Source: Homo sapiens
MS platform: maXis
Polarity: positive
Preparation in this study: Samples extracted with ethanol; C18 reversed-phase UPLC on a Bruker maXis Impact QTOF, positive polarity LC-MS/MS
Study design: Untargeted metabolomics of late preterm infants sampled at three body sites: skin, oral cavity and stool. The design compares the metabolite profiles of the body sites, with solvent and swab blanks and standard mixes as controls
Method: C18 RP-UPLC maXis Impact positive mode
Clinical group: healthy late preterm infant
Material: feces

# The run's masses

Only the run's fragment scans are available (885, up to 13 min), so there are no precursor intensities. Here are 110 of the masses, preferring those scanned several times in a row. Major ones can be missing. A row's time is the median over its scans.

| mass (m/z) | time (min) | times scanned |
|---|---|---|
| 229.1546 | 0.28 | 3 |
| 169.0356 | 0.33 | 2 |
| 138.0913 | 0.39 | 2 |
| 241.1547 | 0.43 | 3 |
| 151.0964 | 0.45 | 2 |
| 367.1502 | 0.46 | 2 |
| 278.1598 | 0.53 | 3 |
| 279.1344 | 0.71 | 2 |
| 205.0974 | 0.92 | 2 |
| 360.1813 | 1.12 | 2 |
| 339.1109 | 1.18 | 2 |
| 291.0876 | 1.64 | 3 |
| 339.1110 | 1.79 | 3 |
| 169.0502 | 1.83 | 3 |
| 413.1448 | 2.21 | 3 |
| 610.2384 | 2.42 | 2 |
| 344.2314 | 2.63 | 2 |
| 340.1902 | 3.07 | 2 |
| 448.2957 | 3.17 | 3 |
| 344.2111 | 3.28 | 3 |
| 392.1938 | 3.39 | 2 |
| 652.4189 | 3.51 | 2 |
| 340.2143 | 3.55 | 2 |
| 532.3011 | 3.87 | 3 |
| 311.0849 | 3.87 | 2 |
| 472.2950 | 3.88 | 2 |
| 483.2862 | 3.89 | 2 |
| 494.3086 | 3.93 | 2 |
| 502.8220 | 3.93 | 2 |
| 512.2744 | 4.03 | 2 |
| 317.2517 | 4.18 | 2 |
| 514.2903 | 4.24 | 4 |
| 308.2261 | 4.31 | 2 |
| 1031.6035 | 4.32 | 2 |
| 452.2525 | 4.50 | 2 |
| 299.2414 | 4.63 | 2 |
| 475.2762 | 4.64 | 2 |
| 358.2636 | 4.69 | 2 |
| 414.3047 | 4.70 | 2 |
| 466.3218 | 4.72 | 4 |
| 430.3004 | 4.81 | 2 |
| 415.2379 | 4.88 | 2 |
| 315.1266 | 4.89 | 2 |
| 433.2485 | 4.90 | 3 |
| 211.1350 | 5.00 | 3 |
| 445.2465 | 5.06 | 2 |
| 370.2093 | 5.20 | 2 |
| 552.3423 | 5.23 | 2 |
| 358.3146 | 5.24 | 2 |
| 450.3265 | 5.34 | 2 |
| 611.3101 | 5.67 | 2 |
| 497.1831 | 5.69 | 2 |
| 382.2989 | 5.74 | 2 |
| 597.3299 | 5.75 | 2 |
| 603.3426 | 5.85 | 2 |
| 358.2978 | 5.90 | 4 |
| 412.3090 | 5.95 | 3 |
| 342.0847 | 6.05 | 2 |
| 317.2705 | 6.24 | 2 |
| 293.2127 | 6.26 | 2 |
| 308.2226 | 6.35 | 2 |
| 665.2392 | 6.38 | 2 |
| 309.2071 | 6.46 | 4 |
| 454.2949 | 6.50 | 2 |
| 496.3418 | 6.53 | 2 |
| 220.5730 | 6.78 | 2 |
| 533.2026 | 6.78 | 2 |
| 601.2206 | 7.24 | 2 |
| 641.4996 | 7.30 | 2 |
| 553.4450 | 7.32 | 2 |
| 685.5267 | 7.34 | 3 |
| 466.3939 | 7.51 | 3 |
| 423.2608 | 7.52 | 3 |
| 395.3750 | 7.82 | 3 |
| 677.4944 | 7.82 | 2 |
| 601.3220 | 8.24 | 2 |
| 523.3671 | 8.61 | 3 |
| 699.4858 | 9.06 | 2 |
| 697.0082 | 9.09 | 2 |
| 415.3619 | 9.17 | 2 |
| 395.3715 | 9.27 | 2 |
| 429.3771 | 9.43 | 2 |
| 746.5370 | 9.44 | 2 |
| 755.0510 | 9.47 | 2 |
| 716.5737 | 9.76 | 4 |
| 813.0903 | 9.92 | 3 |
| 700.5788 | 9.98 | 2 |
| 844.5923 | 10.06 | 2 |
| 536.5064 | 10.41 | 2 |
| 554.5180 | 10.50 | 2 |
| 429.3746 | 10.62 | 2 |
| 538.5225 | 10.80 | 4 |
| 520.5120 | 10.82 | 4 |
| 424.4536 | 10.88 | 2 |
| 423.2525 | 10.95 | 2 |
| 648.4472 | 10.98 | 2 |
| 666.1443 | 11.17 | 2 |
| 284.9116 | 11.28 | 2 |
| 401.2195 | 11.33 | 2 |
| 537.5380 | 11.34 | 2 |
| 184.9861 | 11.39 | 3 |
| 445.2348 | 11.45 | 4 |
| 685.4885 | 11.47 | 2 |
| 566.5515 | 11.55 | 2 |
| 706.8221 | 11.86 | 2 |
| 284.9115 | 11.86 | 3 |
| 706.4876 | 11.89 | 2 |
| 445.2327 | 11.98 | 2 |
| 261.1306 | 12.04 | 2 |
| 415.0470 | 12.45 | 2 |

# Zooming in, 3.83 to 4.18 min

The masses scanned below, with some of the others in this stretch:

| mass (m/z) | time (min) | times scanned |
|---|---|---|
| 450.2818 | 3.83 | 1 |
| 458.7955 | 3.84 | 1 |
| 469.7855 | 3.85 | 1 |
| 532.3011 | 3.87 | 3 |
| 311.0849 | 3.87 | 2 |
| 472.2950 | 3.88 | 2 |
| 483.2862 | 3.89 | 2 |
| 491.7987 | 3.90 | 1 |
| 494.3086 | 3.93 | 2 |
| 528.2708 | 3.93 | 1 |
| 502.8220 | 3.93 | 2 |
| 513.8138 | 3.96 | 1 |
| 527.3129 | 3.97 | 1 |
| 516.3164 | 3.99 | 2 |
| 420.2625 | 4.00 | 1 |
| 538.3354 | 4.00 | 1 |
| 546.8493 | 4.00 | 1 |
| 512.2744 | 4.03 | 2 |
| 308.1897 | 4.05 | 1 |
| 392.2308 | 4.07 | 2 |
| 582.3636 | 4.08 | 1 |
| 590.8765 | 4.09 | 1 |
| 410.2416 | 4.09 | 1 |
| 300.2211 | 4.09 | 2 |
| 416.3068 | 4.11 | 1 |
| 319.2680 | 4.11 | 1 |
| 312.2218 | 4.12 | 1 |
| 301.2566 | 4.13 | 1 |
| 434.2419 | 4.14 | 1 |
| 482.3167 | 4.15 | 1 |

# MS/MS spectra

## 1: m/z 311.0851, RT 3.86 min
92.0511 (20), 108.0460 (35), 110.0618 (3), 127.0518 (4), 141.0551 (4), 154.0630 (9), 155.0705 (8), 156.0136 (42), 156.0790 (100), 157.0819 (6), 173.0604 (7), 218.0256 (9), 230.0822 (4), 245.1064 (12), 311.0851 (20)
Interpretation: [M+H]+ of C12H14N4O4S; a weak lead is Sulfadimethoxine, COc1cc(NS(=O)(=O)c2ccc(N)cc2)nc(OC)n1 or something close to it. This scan alone may not settle the call. (p = 0.66).
Fragment ions: 92.0511 C6H6N+; 108.0460 C6H6NO+; 154.0630 C6H8N3O2+; 155.0705 C8H11O3+; 156.0136 C6H6NO2S+; 218.0256 C6H8N3O4S+ (loss of C6H7N); 245.1064 C12H13N4O2+ (loss of H2O2S); 311.0851 precursor
Chance of each structure for C12H14N4O4S [M+H]+: Sulfadimethoxine, COc1cc(NS(=O)(=O)c2ccc(N)cc2)nc(OC)n1 0.24; Sulfadoxine, COc1ncnc(NS(=O)(=O)c2ccc(N)cc2)c1OC 0.07; sulphamoprine, COc1cc(OC)nc(NS(=O)(=O)c2ccc(N)cc2)n1 0.03; none of these 0.66

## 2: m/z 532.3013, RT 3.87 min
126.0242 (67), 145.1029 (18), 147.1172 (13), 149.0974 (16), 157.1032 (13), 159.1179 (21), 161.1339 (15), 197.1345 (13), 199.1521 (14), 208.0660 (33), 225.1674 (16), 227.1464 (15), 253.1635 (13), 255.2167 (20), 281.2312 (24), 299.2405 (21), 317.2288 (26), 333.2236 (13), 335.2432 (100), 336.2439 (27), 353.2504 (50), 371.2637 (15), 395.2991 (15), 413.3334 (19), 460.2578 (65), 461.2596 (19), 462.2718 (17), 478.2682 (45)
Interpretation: Ion formula probably C26H46NO8S+. (p = 0.59).
Fragment ions: 126.0242 C2H8NO3S+; 145.1029 C11H13+; 147.1172 C11H15+; 149.0974 C10H13O+; 157.1032 C12H13+; 159.1179 C12H15+; 161.1339 C12H17+; 197.1345 C15H17+; 199.1521 C12H23S+; 208.0660 C7H14NO4S+; 255.2167 C16H31S+; 460.2578 C26H38NO4S+; 478.2682 C26H40NO5S+ (loss of 3 H2O)

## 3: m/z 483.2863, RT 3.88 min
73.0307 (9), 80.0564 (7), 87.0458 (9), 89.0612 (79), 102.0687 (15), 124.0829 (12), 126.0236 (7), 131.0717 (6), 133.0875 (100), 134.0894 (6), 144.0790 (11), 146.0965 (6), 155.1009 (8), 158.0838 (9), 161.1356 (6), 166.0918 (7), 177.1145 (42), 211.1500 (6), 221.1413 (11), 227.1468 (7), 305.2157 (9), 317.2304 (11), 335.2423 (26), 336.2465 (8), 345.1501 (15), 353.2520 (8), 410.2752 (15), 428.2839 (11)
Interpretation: By mass alone: 89.0612 C4H9O2+, 87.0458 C4H7O2+, 73.0307 C3H5O2+. Possible markers: 89.0612 (polyethylene glycol unit).

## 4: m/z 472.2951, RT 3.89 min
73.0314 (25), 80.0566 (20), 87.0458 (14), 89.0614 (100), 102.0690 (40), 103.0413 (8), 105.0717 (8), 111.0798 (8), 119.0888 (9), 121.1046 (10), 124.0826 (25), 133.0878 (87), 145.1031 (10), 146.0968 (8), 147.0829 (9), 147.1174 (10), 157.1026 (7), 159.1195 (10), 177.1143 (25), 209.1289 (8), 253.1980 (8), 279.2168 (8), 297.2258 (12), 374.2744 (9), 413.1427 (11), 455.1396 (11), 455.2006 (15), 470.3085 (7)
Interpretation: Ion formula probably C24H42NO8+. This scan alone may not settle the call. (p = 0.75).
Fragment ions: 87.0458 C4H7O2+; 89.0614 C4H9O2+; 103.0413 C4H7O3+; 105.0717 C8H9+; 111.0798 C7H11O+; 133.0878 C6H13O3+; 145.1031 C11H13+; 146.0968 C10H12N+; 147.0829 C10H11O+; 147.1174 C11H15+; 157.1026 C12H13+; 159.1195 C12H15+; 177.1143 C8H17O4+; 253.1980 C19H25+; 279.2168 C14H31O5+; 297.2258 C21H29O+; 374.2744 C23H36NO3+

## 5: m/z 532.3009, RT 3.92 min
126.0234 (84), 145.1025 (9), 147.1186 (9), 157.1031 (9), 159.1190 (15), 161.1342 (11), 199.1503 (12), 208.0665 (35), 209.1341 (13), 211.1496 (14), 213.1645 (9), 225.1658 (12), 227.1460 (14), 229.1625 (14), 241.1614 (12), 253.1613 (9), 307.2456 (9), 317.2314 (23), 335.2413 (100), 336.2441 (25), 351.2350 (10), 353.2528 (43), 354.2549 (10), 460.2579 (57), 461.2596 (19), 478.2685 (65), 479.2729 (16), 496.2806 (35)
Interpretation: Ion formula probably C26H46NO8S+. (p = 0.59).
Fragment ions: 126.0234 C2H8NO3S+; 145.1025 C11H13+; 147.1186 C11H15+; 157.1031 C12H13+; 159.1190 C12H15+; 161.1342 C12H17+; 208.0665 C7H14NO4S+; 209.1341 C16H17+; 211.1496 C16H19+; 213.1645 C16H21+; 460.2579 C26H38NO4S+; 478.2685 C26H40NO5S+ (loss of 3 H2O); 496.2806 C26H42NO6S+ (loss of 2 H2O)

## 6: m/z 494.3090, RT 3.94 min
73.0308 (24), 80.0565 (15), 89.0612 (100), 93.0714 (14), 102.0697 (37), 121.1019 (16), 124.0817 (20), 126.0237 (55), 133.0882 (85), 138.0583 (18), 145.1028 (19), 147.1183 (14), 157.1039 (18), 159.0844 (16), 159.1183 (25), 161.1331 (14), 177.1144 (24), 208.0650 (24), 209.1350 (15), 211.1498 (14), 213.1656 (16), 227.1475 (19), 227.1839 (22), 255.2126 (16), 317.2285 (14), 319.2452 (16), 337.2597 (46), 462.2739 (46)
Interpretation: By mass alone: 93.0714 C7H9+, 89.0612 C4H9O2+. Possible markers: 89.0612 (polyethylene glycol unit).

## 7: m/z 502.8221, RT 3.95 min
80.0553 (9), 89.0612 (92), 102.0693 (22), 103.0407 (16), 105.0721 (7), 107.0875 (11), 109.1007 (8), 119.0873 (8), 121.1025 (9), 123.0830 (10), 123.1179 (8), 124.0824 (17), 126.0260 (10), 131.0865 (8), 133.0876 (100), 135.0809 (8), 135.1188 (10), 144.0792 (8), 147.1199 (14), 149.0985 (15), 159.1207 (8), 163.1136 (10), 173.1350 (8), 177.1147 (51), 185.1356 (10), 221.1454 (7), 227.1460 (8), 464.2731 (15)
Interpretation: By mass alone: 135.1188 C10H15+, 123.0830 C8H11O+, 121.1025 C9H13+, 107.0875 C8H11+, 89.0612 C4H9O2+. Possible markers: 89.0612 (polyethylene glycol unit).

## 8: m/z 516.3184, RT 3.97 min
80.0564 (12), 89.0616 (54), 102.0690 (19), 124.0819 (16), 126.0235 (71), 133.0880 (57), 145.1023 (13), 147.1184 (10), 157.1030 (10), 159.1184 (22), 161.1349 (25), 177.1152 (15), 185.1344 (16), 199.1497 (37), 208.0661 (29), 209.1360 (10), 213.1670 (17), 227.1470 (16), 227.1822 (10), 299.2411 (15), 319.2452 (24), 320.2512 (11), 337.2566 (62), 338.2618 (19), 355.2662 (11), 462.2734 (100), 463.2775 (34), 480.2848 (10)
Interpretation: Ion formula probably C26H46NO9+. This scan alone may not settle the call. (p = 0.71).
Fragment ions: 89.0616 C4H9O2+; 133.0880 C6H13O3+; 145.1023 C11H13+; 147.1184 C11H15+; 157.1030 C12H13+; 159.1184 C12H15+; 161.1349 C12H17+; 185.1344 C14H17+; 199.1497 C15H19+; 209.1360 C16H17+; 213.1670 C16H21+; 227.1822 C17H23+; 319.2452 C24H31+; 355.2662 C24H35O2+; 462.2734 C22H40NO9+ (loss of C4H6)

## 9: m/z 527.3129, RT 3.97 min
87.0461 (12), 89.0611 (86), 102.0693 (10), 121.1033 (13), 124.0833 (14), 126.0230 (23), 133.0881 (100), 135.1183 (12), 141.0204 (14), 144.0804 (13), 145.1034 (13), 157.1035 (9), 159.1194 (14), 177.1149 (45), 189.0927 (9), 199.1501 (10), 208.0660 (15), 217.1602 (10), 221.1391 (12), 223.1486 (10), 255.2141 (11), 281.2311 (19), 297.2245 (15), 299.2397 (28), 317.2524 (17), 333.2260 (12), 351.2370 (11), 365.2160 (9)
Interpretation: Ion formula probably C24H47O12+. This scan alone may not settle the call. (p = 0.75).
Fragment ions: 87.0461 C4H7O2+; 89.0611 C4H9O2+; 121.1033 C9H13+; 133.0881 C6H13O3+; 135.1183 C10H15+; 141.0204 C6H5O4+; 145.1034 C11H13+; 157.1035 C12H13+; 159.1194 C12H15+; 177.1149 C8H17O4+; 189.0927 C12H13O2+; 199.1501 C15H19+; 217.1602 C15H21O+; 221.1391 C10H21O5+; 223.1486 C17H19+; 255.2141 C19H27+; 281.2311 C21H29+; 299.2397 C21H31O+; 317.2524 C21H33O2+; 333.2260 C17H33O6+; 351.2370 C17H35O7+; 365.2160 C17H33O8+

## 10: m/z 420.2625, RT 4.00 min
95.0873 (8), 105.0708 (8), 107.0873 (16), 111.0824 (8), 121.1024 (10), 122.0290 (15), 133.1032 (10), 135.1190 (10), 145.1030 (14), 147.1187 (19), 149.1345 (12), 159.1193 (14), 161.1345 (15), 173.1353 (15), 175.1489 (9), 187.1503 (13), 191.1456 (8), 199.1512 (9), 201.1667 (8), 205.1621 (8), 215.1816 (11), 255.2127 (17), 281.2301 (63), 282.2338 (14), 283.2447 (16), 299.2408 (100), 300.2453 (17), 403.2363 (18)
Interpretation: Ion C24H38NO3S+, likely [M+H]+ of C24H37NO3S; structure open. (p = 0.90).
Fragment ions: 95.0873 C7H11+; 105.0708 C8H9+; 107.0873 C8H11+; 111.0824 C7H11O+; 121.1024 C9H13+; 122.0290 C3H8NO2S+; 133.1032 C10H13+; 135.1190 C10H15+; 145.1030 C11H13+; 147.1187 C11H15+; 149.1345 C11H17+; 161.1345 C12H17+; 175.1489 C13H19+; 403.2363 C24H35O3S+ (loss of NH3)

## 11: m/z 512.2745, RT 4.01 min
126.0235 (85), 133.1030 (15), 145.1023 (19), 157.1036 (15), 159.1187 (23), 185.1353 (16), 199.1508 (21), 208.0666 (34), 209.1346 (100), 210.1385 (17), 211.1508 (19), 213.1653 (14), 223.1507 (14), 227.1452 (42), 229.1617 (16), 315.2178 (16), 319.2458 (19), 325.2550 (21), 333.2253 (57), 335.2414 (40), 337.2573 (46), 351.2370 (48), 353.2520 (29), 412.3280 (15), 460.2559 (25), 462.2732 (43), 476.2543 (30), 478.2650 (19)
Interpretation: Ion formula probably C26H42NO7S+. (p = 0.78).
Fragment ions: 126.0235 C2H8NO3S+; 133.1030 C10H13+; 145.1023 C11H13+; 159.1187 C12H15+; 208.0666 C7H14NO4S+; 213.1653 C16H21+; 476.2543 C26H38NO5S+ (loss of 2 H2O)

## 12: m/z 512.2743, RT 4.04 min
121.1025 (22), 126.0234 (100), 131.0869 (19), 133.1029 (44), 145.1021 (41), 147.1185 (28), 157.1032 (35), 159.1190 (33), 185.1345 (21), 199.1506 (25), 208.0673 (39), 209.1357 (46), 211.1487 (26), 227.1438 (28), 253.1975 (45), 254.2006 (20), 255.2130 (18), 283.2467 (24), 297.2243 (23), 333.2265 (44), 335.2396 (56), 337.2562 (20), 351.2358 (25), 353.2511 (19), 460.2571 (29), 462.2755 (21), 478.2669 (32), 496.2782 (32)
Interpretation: Ion formula C26H42NO7S+; adduct and structure open. This scan alone may not settle the call. (p = 0.97).
Fragment ions: 121.1025 C9H13+; 126.0234 C2H8NO3S+; 131.0869 C10H11+; 133.1029 C10H13+; 145.1021 C11H13+; 147.1185 C11H15+; 157.1032 C12H13+; 159.1190 C12H15+; 185.1345 C14H17+; 208.0673 C7H14NO4S+; 211.1487 C16H19+; 227.1438 C16H19O+

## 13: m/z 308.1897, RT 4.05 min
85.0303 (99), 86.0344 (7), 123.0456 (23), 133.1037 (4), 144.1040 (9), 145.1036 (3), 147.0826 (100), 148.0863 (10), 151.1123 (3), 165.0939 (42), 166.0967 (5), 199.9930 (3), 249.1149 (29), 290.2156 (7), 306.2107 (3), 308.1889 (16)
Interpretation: Ion formula C17H26NO4+; adduct and structure open. (p = 1.00).
Fragment ions: 85.0303 C4H5O2+; 123.0456 C7H7O2+; 133.1037 C10H13+; 144.1040 C7H14NO2+; 147.0826 C10H11O+; 249.1149 C14H17O4+ (loss of C3H9N); 308.1889 precursor

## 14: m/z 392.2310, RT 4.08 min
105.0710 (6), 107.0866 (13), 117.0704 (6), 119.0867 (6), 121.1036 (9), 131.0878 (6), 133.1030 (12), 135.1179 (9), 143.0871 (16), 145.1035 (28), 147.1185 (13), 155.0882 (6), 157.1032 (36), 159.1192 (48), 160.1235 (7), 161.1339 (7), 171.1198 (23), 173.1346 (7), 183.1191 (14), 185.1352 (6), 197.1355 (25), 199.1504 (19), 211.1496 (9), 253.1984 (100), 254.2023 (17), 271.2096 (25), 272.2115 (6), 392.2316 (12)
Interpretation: Ion formula probably C22H34NO3S+. (p = 0.69).
Fragment ions: 105.0710 C8H9+; 107.0866 C8H11+; 117.0704 C9H9+; 119.0867 C9H11+; 121.1036 C9H13+; 133.1030 C10H13+; 135.1179 C10H15+; 143.0871 C11H11+; 147.1185 C11H15+; 157.1032 C12H13+; 161.1339 C12H17+; 171.1198 C10H19S+; 173.1346 C13H17+; 211.1496 C16H19+; 392.2316 precursor

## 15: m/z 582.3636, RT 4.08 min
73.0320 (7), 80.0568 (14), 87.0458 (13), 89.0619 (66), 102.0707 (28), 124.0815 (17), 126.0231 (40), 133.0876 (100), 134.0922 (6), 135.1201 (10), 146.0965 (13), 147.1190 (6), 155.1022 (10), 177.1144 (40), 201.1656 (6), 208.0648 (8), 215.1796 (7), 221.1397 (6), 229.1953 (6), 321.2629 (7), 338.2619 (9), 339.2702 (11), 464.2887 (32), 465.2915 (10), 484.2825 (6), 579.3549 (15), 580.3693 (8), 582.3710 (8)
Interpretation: Ion formula probably C38H48NO4+. This ion alone may not settle the call. (p = 0.55).
Fragment ions: 87.0458 C4H7O2+; 146.0965 C10H12N+; 147.1190 C11H15+; 201.1656 C15H21+; 215.1796 C16H23+; 229.1953 C17H25+; 321.2629 C24H33+; 339.2702 C24H35O+; 484.2825 C32H38NO3+ (loss of C6H10O)

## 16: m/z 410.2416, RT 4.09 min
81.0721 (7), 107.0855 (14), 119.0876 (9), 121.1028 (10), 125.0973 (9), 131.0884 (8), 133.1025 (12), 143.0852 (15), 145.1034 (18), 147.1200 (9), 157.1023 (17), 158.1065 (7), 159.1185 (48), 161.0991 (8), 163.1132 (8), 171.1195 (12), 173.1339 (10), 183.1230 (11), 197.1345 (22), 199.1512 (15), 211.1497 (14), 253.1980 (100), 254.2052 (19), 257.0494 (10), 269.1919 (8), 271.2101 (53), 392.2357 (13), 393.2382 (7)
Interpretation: Ion formula probably C22H36NO4S+. This scan alone may not settle the call. (p = 0.87).
Fragment ions: 81.0721 C6H9+; 107.0855 C8H11+; 119.0876 C9H11+; 121.1028 C9H13+; 125.0973 C8H13O+; 131.0884 C7H15S+; 133.1025 C10H13+; 143.0852 C11H11+; 147.1200 C8H19S+; 157.1023 C12H13+; 159.1185 C12H15+; 161.0991 C8H17OS+; 163.1132 C11H15O+; 173.1339 C13H17+; 183.1230 C11H19S+; 197.1345 C15H17+; 211.1497 C16H19+

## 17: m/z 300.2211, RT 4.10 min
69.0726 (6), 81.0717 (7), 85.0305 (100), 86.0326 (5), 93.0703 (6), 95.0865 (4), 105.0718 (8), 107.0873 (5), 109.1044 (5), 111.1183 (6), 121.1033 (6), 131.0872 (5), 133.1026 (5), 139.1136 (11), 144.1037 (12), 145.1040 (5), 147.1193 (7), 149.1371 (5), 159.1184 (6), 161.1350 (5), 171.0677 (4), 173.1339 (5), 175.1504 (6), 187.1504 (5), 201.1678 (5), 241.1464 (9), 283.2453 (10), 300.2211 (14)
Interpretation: Ion formula probably C16H30NO4+. This scan alone may not settle the call. (p = 0.84).
Fragment ions: 81.0717 C6H9+; 85.0305 C4H5O2+; 93.0703 C7H9+; 95.0865 C7H11+; 105.0718 C8H9+; 107.0873 C8H11+; 111.1183 C8H15+; 121.1033 C9H13+; 131.0872 C10H11+; 133.1026 C10H13+; 139.1136 C9H15O+; 144.1037 C7H14NO2+; 147.1193 C11H15+; 159.1184 C12H15+; 161.1350 C12H17+; 171.0677 C8H11O4+; 173.1339 C13H17+; 175.1504 C13H19+; 187.1504 C14H19+; 241.1464 C13H21O4+ (loss of C3H9N); 300.2211 precursor

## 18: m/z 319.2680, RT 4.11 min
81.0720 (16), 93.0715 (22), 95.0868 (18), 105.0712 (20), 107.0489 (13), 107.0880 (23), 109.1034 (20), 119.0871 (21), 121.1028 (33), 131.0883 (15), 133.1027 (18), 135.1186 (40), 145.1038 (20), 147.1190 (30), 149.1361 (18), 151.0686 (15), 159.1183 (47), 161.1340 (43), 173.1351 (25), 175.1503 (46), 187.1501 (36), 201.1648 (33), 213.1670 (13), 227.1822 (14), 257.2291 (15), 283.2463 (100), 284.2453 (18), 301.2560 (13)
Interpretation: [M+H]+ of C21H34O2; a weak lead is 3alpha-hydroxy-5alpha-pregnan-20-one, CC(=O)C1CCC2C3CCC4CC(O)CCC4(C)C3CCC12C or something close to it. (p = 0.51).
Fragment ions: 81.0720 C6H9+; 93.0715 C7H9+; 95.0868 C7H11+; 105.0712 C8H9+; 107.0489 C7H7O+; 107.0880 C8H11+; 109.1034 C8H13+; 119.0871 C9H11+; 121.1028 C9H13+; 133.1027 C10H13+; 135.1186 C10H15+; 145.1038 C11H13+; 147.1190 C11H15+; 159.1183 C12H15+; 161.1340 C12H17+; 173.1351 C13H17+; 175.1503 C13H19+; 187.1501 C14H19+; 201.1648 C15H21+; 257.2291 C19H29+ (loss of C2H6O2); 283.2463 C21H31+ (loss of 2 H2O); 301.2560 C21H33O+ (loss of H2O)
Chance of each structure for C21H34O2 [M+H]+: 3alpha-hydroxy-5alpha-pregnan-20-one, CC(=O)C1CCC2C3CCC4CC(O)CCC4(C)C3CCC12C 0.16; CC(=O)C1CCC2C3CCC4CC(C)(O)CCC4C3CCC12C 0.06; CC(=O)C1CCC2C3CCC4(C)CC(O)CCC4C3CCC12C 0.04; CC=C1CCC2C3CCC4CC(O)CCC4(C)C3C(O)CC12C 0.03; none of these 0.71

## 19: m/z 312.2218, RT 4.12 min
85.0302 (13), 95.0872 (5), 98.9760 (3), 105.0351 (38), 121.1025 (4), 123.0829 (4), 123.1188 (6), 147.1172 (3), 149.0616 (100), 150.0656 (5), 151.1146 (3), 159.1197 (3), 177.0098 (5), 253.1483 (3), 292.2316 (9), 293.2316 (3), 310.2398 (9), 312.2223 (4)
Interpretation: Ion formula C17H30NO4+; adduct and structure open. (p = 0.98).
Fragment ions: 85.0302 C4H5O2+; 95.0872 C7H11+; 105.0351 C7H5O+; 123.1188 C9H15+; 149.0616 C9H9O2+; 312.2223 precursor

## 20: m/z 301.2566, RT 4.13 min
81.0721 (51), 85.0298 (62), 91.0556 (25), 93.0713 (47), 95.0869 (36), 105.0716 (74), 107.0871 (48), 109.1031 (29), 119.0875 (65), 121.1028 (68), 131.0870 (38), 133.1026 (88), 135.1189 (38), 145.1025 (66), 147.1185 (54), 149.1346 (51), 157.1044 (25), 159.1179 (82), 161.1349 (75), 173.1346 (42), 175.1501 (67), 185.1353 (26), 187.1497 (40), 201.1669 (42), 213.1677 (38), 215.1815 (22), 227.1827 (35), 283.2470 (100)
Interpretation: Elutes with scan 18, and the two masses fit one molecule, C21H34O2, as [M+H]+ there and [M+H-H2O]+ here. That would make the ion C21H33O+.
Fragment ions: 81.0721 C6H9+; 91.0556 C7H7+; 93.0713 C7H9+; 95.0869 C7H11+; 105.0716 C8H9+; 107.0871 C8H11+; 109.1031 C8H13+; 119.0875 C9H11+; 121.1028 C9H13+; 131.0870 C10H11+; 133.1026 C10H13+; 135.1189 C10H15+; 145.1025 C11H13+; 147.1185 C11H15+; 149.1346 C11H17+; 159.1179 C12H15+; 161.1349 C12H17+; 173.1346 C13H17+; 175.1501 C13H19+; 185.1353 C14H17+; 187.1497 C14H19+; 201.1669 C15H21+; 215.1815 C16H23+ (loss of C5H10O); 227.1827 C17H23+ (loss of C4H10O)

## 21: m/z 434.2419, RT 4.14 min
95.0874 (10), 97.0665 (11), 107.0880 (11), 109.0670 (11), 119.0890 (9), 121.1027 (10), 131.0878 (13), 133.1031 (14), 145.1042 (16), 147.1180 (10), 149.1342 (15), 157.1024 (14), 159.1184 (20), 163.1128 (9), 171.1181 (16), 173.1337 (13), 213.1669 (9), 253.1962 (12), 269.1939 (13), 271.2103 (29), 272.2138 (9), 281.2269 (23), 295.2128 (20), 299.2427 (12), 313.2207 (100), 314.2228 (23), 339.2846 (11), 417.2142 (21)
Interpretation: Neutral losses: NH3 to 417.2142. By mass alone: 149.1342 C11H17+, 121.1027 C9H13+, 109.0670 C7H9O+, 95.0874 C7H11+.

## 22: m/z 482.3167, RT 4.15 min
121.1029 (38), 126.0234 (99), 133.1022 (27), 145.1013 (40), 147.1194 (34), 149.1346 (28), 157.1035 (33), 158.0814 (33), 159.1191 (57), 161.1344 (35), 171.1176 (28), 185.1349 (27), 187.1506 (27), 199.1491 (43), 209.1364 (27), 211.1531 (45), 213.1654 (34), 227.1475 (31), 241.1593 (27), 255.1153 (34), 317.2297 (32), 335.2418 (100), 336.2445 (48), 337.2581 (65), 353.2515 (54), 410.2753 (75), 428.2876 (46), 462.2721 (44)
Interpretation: Ion formula probably C26H44NO7+. This ion alone may not settle the call. (p = 0.53).
Fragment ions: 121.1029 C9H13+; 133.1022 C10H13+; 145.1013 C11H13+; 147.1194 C11H15+; 149.1346 C11H17+; 157.1035 C12H13+; 158.0814 C7H12NO3+; 159.1191 C12H15+; 161.1344 C12H17+; 171.1176 C13H15+; 185.1349 C14H17+; 187.1506 C14H19+; 199.1491 C15H19+; 213.1654 C16H21+; 241.1593 C17H21O+; 255.1153 C20H15+; 317.2297 C24H29+; 410.2753 C26H36NO3+

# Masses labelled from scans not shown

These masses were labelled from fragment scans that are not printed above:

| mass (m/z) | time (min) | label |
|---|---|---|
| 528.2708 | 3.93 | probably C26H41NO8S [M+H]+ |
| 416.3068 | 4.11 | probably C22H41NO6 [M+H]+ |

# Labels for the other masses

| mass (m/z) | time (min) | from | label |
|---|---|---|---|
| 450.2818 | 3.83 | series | likely an ethoxylated polymer, one of a series 44.026 Da apart in neutral mass |
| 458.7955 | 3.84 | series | likely an ethoxylated polymer, one of a series 44.026 Da apart in neutral mass |
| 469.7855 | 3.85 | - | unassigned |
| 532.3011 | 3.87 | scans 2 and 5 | tentatively C26H46NO8S+ |
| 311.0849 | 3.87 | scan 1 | tentatively Sulfadimethoxine or an isomer, C12H14N4O4S [M+H]+, often an added standard |
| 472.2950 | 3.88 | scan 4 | tentatively C24H42NO8+, in a PEG-type series, so probably a contaminant |
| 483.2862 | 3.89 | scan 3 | unassigned |
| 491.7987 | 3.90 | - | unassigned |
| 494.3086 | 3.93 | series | likely an ethoxylated polymer, one of a series 44.026 Da apart in neutral mass |
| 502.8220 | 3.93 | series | likely an ethoxylated polymer, one of a series 44.026 Da apart in neutral mass |
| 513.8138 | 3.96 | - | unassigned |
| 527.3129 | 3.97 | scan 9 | tentatively C24H47O12+ |
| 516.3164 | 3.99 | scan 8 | tentatively C26H46NO9+ |
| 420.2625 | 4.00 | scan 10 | probably C24H37NO3S [M+H]+ |
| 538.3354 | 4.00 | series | likely an ethoxylated polymer, one of a series 44.026 Da apart in neutral mass |
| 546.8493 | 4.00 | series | likely an ethoxylated polymer, one of a series 44.026 Da apart in neutral mass |
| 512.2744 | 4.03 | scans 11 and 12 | tentatively C26H42NO7S+ |
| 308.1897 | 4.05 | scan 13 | C17H26NO4+ |
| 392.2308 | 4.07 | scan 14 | tentatively C22H34NO3S+ |
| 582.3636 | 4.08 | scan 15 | tentatively C38H48NO4+, in a PEG-type series, so probably a contaminant |
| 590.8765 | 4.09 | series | likely an ethoxylated polymer, one of a series 44.026 Da apart in neutral mass |
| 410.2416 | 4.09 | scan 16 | tentatively C22H36NO4S+ |
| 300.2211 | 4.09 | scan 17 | tentatively C16H30NO4+ |
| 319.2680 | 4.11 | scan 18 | tentatively 3alpha-hydroxy-5alpha-pregnan-20-one or an isomer, C21H34O2 [M+H]+ |
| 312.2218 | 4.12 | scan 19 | C17H30NO4+ |
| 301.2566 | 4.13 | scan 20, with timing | probably [M+H-H2O]+ of the molecule that gives 319.2680 (tentatively 3alpha-hydroxy-5alpha-pregnan-20-one or an isomer) |
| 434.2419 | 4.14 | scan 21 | unassigned |
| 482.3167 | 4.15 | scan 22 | tentatively C26H44NO7+ |

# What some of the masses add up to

- At 4.11 min, 2 masses probably come from one molecule, tentatively 3alpha-hydroxy-5alpha-pregnan-20-one or an isomer (C21H34O2): 319.2680 [M+H]+ and 301.2566 [M+H-H2O]+.